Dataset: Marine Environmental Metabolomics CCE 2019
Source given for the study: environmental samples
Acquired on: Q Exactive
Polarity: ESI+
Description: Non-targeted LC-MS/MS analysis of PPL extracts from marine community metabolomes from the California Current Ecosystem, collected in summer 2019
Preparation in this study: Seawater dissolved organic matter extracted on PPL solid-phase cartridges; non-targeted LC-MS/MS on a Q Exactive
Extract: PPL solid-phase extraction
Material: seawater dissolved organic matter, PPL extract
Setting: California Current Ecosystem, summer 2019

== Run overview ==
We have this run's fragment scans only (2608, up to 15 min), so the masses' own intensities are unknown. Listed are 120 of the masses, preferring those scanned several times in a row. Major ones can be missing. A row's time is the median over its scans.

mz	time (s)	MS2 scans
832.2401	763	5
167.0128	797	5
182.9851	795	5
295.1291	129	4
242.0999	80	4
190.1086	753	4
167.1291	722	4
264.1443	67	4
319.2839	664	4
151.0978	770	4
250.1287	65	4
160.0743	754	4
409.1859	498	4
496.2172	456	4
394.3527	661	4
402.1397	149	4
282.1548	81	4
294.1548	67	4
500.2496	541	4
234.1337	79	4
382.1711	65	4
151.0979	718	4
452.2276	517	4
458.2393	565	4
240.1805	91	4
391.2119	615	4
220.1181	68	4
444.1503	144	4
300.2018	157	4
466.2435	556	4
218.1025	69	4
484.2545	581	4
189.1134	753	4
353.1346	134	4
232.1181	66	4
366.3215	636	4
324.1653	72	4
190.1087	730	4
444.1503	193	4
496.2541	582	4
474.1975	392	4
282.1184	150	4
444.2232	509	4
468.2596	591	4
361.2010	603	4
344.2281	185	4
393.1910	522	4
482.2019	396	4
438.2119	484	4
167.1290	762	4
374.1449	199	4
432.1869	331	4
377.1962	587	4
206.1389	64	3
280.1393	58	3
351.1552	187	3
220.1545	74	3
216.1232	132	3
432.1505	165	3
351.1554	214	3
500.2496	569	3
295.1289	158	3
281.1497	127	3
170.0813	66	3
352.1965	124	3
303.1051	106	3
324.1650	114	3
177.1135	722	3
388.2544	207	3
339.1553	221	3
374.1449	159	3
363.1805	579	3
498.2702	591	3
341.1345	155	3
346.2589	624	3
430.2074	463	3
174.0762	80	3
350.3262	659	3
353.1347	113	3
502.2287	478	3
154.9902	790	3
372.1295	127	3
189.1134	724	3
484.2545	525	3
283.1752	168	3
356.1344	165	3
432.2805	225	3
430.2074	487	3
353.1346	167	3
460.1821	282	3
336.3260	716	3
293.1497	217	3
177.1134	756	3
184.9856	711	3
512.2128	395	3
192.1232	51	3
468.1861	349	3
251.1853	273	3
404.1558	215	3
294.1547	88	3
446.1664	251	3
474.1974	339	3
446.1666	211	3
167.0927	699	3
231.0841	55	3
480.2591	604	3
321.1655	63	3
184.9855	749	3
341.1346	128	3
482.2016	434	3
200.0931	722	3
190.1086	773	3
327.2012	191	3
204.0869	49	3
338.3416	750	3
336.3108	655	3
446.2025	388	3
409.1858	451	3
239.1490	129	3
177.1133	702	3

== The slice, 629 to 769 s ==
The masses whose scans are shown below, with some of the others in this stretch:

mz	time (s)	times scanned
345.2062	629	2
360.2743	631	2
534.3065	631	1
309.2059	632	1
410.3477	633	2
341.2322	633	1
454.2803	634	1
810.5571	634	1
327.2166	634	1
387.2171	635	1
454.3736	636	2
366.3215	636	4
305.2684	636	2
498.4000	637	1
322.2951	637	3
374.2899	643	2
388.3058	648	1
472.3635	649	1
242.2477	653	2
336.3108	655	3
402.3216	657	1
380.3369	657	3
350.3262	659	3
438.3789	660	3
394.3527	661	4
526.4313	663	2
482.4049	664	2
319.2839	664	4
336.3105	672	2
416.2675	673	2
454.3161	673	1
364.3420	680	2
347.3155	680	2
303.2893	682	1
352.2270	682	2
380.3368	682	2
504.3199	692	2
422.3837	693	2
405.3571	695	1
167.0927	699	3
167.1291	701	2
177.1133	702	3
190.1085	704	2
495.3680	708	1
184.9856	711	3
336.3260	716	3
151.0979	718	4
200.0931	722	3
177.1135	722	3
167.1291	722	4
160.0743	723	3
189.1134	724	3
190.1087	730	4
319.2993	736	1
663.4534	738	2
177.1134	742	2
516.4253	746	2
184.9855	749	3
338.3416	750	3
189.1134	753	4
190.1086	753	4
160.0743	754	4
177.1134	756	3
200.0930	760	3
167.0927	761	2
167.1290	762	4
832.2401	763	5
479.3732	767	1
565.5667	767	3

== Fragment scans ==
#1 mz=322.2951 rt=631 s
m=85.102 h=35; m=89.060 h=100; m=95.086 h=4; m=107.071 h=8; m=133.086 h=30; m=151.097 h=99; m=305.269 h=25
Precursor loses NH3 to 305.269. [M+NH4]+ of C17H36O4; a weak lead is 2-[2-(2-undecoxyethoxy)ethoxy]ethanol, CCCCCCCCCCCOCCOCCOCCO or something close to it. Likely class: Organooxygen compounds.

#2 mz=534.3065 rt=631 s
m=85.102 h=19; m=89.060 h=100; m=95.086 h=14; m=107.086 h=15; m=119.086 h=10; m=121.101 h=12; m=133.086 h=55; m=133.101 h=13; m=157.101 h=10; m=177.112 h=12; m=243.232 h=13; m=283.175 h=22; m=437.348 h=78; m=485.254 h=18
Fragments with one fitting formula: 133.086 C6H13O3+, 107.086 C8H11+, 95.086 C7H11+, 89.060 C4H9O2+, 85.102 C6H13+. Possible markers: 133.086 (polyethylene glycol unit), 89.060 (polyethylene glycol unit).

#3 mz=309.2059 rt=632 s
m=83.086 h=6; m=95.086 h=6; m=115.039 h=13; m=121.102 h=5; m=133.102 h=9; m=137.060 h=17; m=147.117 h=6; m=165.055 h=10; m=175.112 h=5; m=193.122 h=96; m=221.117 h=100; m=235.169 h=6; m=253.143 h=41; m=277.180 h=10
Precursor loses C4H8 to 253.143. Ion C18H29O4+, likely [M+H]+ of C18H28O4; structure open.

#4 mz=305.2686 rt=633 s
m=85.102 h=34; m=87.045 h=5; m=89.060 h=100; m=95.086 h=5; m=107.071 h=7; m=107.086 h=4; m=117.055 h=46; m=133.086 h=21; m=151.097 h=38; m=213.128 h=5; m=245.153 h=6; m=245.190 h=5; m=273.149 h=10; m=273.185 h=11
Appears at about the same time as scan 1, and the two masses fit one molecule, C17H36O4, as [M+NH4]+ there and [M+H]+ here. [M+H]+ of C17H36O4; a weak lead is 2-[2-(2-undecoxyethoxy)ethoxy]ethanol, CCCCCCCCCCCOCCOCCOCCO or something close to it. Likely class: Organooxygen compounds.

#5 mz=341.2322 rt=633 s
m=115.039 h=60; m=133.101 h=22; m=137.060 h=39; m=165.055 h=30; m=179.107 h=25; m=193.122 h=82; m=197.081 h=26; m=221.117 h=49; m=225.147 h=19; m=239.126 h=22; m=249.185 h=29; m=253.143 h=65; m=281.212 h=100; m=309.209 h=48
Precursor loses C2H4O2 to 281.212. Ion C19H33O5+, likely [M+H]+ of C19H32O5; structure open.

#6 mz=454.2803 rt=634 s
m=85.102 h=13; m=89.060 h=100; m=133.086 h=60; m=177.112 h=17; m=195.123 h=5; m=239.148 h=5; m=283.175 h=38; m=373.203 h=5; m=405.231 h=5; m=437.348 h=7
Ion C24H40NO7+, likely [M+NH4]+ of C24H36O7; structure open.

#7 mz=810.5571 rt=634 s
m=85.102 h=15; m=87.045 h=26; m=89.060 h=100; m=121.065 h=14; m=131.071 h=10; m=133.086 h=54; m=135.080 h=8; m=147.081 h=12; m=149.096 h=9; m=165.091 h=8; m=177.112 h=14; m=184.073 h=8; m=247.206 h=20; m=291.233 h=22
[M+NH4]+ of C41H76O14; a weak lead is CCCCCCCCCc1ccc(OCCOCCOCCOCCOCCOCCOCCOCCOCCOCCOCCOCCOCCO)cc1 or something close to it.
Structure candidates for C41H76O14 [M+NH4]+, most likely first:
  CCCCCCCCCc1ccc(OCCOCCOCCOCCOCCOCCOCCOCCOCCOCCOCCOCCOCCO)cc1 23%
  CCCCCCC(C)(C)c1ccc(OCCOCCOCCOCCOCCOCCOCCOCCOCCOCCOCCOCCOCCO)cc1 5%
  CCC(C)CCC(CC)c1ccc(OCCOCCOCCOCCOCCOCCOCCOCCOCCOCCOCCOCCOCCO)cc1 5%
  CCCCCC(C)(CC)c1ccc(OCCOCCOCCOCCOCCOCCOCCOCCOCCOCCOCCOCCOCCO)cc1 3%
  other 64%

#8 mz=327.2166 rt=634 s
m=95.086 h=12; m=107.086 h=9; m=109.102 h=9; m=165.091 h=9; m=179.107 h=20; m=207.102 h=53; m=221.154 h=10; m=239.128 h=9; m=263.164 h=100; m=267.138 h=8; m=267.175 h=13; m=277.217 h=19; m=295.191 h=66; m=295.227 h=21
Precursor loses CH4O to 295.191. Tentative composition C18H31O5+.

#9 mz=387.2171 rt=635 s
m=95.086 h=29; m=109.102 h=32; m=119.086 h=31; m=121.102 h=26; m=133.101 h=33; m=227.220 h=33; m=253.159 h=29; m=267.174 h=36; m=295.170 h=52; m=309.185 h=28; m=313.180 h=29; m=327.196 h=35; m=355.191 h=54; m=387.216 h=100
Tentative composition C23H31O5+.

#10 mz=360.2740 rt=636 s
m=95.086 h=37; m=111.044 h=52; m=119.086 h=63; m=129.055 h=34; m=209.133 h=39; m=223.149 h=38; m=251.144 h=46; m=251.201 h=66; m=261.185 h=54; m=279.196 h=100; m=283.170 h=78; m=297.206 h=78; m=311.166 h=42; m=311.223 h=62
Tentative composition C19H38NO5+.

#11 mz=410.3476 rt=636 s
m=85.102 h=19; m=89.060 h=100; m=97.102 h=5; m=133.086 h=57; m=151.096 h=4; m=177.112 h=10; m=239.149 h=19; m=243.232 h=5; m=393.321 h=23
[M+NH4]+ of C21H44O6; a weak lead is 2-[2-[2-[2-(2-undecoxyethoxy)ethoxy]ethoxy]ethoxy]ethanol, CCCCCCCCCCCOCCOCCOCCOCCOCCO or something close to it. Likely class: Organooxygen compounds.

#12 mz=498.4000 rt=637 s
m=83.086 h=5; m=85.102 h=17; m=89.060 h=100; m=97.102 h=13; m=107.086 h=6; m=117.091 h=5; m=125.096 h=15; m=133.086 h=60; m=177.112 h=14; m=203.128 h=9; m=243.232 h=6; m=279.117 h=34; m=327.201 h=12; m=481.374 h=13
[M+NH4]+ of C25H52O8; a weak lead is CCCCCCCCCCCOCCOCCOCCOCCOCCOCCOCCO or something close to it. Likely class: Organooxygen compounds.
Structure candidates for C25H52O8 [M+NH4]+, most likely first:
  CCCCCCCCCCCOCCOCCOCCOCCOCCOCCOCCO 27%
  other 73%

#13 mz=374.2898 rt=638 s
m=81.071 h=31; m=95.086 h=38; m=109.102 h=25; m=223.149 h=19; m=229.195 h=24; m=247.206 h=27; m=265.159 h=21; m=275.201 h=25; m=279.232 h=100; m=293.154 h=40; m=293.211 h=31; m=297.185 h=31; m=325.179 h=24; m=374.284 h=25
Ion C20H40NO5+, likely [M+NH4]+ of C20H36O5; structure open.

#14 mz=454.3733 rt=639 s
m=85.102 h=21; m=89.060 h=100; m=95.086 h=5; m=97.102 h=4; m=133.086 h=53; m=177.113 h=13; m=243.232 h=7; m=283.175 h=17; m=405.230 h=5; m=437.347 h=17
Precursor loses NH3 to 437.347. [M+NH4]+ of C23H48O7; a weak lead is CCCCCCCCCCCOCCOCCOCCOCCOCCOCCO or something close to it. Likely class: Organooxygen compounds.

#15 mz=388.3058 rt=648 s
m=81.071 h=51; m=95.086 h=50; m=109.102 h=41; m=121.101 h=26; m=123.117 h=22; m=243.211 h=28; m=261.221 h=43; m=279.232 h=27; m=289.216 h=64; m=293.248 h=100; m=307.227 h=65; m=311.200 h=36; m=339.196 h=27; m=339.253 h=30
Ion C21H42NO5+, likely [M+NH4]+ of C21H38O5; structure open.

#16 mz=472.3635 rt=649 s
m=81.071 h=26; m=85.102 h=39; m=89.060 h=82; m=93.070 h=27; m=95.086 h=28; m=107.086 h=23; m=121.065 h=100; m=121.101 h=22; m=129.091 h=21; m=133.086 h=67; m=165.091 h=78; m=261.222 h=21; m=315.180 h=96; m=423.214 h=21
Ion C26H50NO6+, likely [M+NH4]+ of C26H46O6; structure open.

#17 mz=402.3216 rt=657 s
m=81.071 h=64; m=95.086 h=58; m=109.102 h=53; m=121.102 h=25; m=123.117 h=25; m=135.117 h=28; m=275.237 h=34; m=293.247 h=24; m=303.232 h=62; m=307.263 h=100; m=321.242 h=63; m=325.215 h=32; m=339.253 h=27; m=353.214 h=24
Ion C22H44NO5+, likely [M+NH4]+ of C22H40O5; structure open.

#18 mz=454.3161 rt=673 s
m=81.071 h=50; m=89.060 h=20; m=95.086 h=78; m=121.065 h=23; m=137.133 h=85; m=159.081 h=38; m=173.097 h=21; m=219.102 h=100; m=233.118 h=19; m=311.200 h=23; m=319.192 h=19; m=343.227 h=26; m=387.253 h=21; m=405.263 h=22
Ion C25H44NO6+, likely [M+NH4]+ of C25H40O6; structure open.

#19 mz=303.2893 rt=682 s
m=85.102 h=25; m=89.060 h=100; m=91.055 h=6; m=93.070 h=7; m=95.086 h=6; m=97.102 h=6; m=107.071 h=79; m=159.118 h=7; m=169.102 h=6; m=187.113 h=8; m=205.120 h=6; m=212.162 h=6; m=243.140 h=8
Ion C18H39O3+, likely [M+H]+ of C18H38O3; structure open.
Structure candidates for C18H38O3 [M+H]+, most likely first:
  2-(2-tetradecoxyethoxy)ethanol, CCCCCCCCCCCCCCOCCOCCO 52%
  other 48%

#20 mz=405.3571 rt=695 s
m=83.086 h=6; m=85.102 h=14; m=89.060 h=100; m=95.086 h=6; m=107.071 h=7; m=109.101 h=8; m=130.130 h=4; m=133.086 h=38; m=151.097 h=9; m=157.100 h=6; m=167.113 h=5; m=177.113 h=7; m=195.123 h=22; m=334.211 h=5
Composition C23H49O5+; not identified further. Likely class: Organooxygen compounds.

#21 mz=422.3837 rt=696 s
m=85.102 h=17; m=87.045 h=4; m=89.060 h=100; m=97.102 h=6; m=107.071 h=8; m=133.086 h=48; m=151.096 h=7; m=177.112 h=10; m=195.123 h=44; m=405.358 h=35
Precursor loses NH3 to 405.358. [M+NH4]+ of C23H48O5; a weak lead is 2-[2-[2-(2-pentadecoxyethoxy)ethoxy]ethoxy]ethanol, CCCCCCCCCCCCCCCOCCOCCOCCOCCO or something close to it. Likely class: Organooxygen compounds.

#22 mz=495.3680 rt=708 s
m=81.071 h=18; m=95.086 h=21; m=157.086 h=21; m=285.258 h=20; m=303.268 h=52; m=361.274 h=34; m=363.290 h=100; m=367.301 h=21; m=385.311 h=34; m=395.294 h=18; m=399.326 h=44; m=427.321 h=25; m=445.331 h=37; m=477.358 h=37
Composition C29H51O6+; not identified further.

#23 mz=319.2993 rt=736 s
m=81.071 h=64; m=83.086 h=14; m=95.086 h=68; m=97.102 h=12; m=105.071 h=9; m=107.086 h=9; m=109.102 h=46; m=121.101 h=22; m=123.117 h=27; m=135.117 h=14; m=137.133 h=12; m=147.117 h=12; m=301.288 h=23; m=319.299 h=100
Composition C22H39O+; not identified further. Likely class: Fatty Acyls.

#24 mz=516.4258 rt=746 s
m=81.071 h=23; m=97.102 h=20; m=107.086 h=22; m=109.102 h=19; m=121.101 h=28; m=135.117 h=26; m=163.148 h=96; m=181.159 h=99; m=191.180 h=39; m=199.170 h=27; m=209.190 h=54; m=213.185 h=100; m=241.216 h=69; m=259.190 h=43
Ion C29H58NO6+, likely [M+NH4]+ of C29H54O6; structure open. Likely class: Fatty Acyls.

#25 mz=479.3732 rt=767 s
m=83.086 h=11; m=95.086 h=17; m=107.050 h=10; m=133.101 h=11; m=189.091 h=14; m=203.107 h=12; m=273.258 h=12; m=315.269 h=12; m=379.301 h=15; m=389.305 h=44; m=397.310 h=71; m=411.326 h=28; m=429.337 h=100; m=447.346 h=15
Ion C29H51O5+, likely [M+H]+ of C29H50O5; structure open.

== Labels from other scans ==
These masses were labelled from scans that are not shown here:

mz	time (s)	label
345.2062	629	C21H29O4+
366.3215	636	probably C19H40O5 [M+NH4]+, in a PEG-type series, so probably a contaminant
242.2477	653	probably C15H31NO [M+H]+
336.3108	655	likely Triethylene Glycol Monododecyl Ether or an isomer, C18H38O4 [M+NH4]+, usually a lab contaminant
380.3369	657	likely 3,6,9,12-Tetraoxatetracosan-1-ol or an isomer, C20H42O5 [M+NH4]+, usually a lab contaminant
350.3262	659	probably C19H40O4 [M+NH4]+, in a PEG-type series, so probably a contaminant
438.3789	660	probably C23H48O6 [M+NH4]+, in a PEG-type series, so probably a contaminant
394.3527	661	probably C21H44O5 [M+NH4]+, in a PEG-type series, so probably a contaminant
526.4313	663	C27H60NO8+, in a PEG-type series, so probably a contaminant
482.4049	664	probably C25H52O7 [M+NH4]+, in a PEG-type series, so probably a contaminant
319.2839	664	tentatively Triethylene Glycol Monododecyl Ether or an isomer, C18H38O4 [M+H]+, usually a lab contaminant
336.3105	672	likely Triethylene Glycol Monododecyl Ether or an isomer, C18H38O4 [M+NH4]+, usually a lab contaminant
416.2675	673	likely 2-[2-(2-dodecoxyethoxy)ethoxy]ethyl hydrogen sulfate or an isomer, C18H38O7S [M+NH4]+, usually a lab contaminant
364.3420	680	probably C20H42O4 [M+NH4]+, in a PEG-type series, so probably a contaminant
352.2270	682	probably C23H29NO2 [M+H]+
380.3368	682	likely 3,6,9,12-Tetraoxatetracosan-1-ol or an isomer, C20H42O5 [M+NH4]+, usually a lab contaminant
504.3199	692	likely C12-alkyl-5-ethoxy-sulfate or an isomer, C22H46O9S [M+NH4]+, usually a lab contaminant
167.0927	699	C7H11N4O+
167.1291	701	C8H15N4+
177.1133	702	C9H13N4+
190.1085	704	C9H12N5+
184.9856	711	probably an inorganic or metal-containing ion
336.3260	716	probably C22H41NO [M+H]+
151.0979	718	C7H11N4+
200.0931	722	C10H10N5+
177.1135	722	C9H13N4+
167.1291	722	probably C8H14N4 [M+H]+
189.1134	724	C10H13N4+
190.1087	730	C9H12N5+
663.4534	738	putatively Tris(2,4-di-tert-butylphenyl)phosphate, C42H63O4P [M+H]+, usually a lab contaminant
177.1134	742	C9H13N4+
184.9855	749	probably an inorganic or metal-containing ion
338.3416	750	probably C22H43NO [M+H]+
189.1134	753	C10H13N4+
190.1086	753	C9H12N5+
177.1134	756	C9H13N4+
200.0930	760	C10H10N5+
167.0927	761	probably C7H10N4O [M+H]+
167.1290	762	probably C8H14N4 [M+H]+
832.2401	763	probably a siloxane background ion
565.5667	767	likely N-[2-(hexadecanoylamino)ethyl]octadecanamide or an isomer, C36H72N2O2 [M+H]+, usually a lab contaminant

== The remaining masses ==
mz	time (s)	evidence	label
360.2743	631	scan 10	tentatively C19H38NO5+
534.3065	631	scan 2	no label
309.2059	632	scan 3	probably C18H28O4 [M+H]+
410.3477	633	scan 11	tentatively 2-[2-[2-[2-(2-undecoxyethoxy)ethoxy]ethoxy]ethoxy]ethanol or an isomer, C21H44O6 [M+NH4]+, usually a lab contaminant
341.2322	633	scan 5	probably C19H32O5 [M+H]+
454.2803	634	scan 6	probably C24H36O7 [M+NH4]+
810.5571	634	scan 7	tentatively CCCCCCCCCc1ccc(OCCOCCOCCOCCOCCOCCOCCOCCOCCOCCOCCOCCOCCO)cc1 or an isomer, C41H76O14 [M+NH4]+, usually a lab contaminant
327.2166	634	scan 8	tentatively C18H31O5+
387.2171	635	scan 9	tentatively C23H31O5+
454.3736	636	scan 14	tentatively CCCCCCCCCCCOCCOCCOCCOCCOCCOCCO or an isomer, C23H48O7 [M+NH4]+, usually a lab contaminant
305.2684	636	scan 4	tentatively 2-[2-(2-undecoxyethoxy)ethoxy]ethanol or an isomer, C17H36O4 [M+H]+, usually a lab contaminant
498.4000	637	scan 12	tentatively CCCCCCCCCCCOCCOCCOCCOCCOCCOCCOCCO or an isomer, C25H52O8 [M+NH4]+, usually a lab contaminant
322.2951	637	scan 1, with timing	probably [M+NH4]+ of the molecule that gives 305.2684 (tentatively 2-[2-(2-undecoxyethoxy)ethoxy]ethanol or an isomer), usually a lab contaminant
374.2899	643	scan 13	probably C20H36O5 [M+NH4]+
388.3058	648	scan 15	probably C21H38O5 [M+NH4]+
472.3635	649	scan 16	probably C26H46O6 [M+NH4]+
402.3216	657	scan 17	probably C22H40O5 [M+NH4]+
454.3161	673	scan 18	probably C25H40O6 [M+NH4]+
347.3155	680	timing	probably [M+H]+ of the molecule that gives 364.3420 (C20H42O4), in a PEG-type series, so probably a contaminant
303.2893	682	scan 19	probably C18H38O3 [M+H]+
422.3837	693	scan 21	tentatively 2-[2-[2-(2-pentadecoxyethoxy)ethoxy]ethoxy]ethanol or an isomer, C23H48O5 [M+NH4]+, usually a lab contaminant
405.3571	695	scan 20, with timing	probably [M+H]+ of the molecule that gives 422.3837 (C23H48O5), usually a lab contaminant
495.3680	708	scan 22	C29H51O6+
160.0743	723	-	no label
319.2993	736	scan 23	C22H39O+
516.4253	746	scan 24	probably C29H54O6 [M+NH4]+
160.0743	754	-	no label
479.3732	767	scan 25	probably C29H50O5 [M+H]+

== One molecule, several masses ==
- At 636 s, 2 masses probably come from one molecule, tentatively 2-[2-(2-undecoxyethoxy)ethoxy]ethanol or an isomer (C17H36O4), usually a lab contaminant: 305.2684 [M+H]+ and 322.2951 [M+NH4]+.
- At 680 s, 2 masses probably come from one molecule, C20H42O4, in a PEG-type series, so probably a contaminant: 364.3420 [M+NH4]+ and 347.3155 [M+H]+.
- At 693 s, 2 masses probably come from one molecule, tentatively 2-[2-[2-(2-pentadecoxyethoxy)ethoxy]ethoxy]ethanol or an isomer (C23H48O5), usually a lab contaminant: 422.3837 [M+NH4]+ and 405.3571 [M+H]+.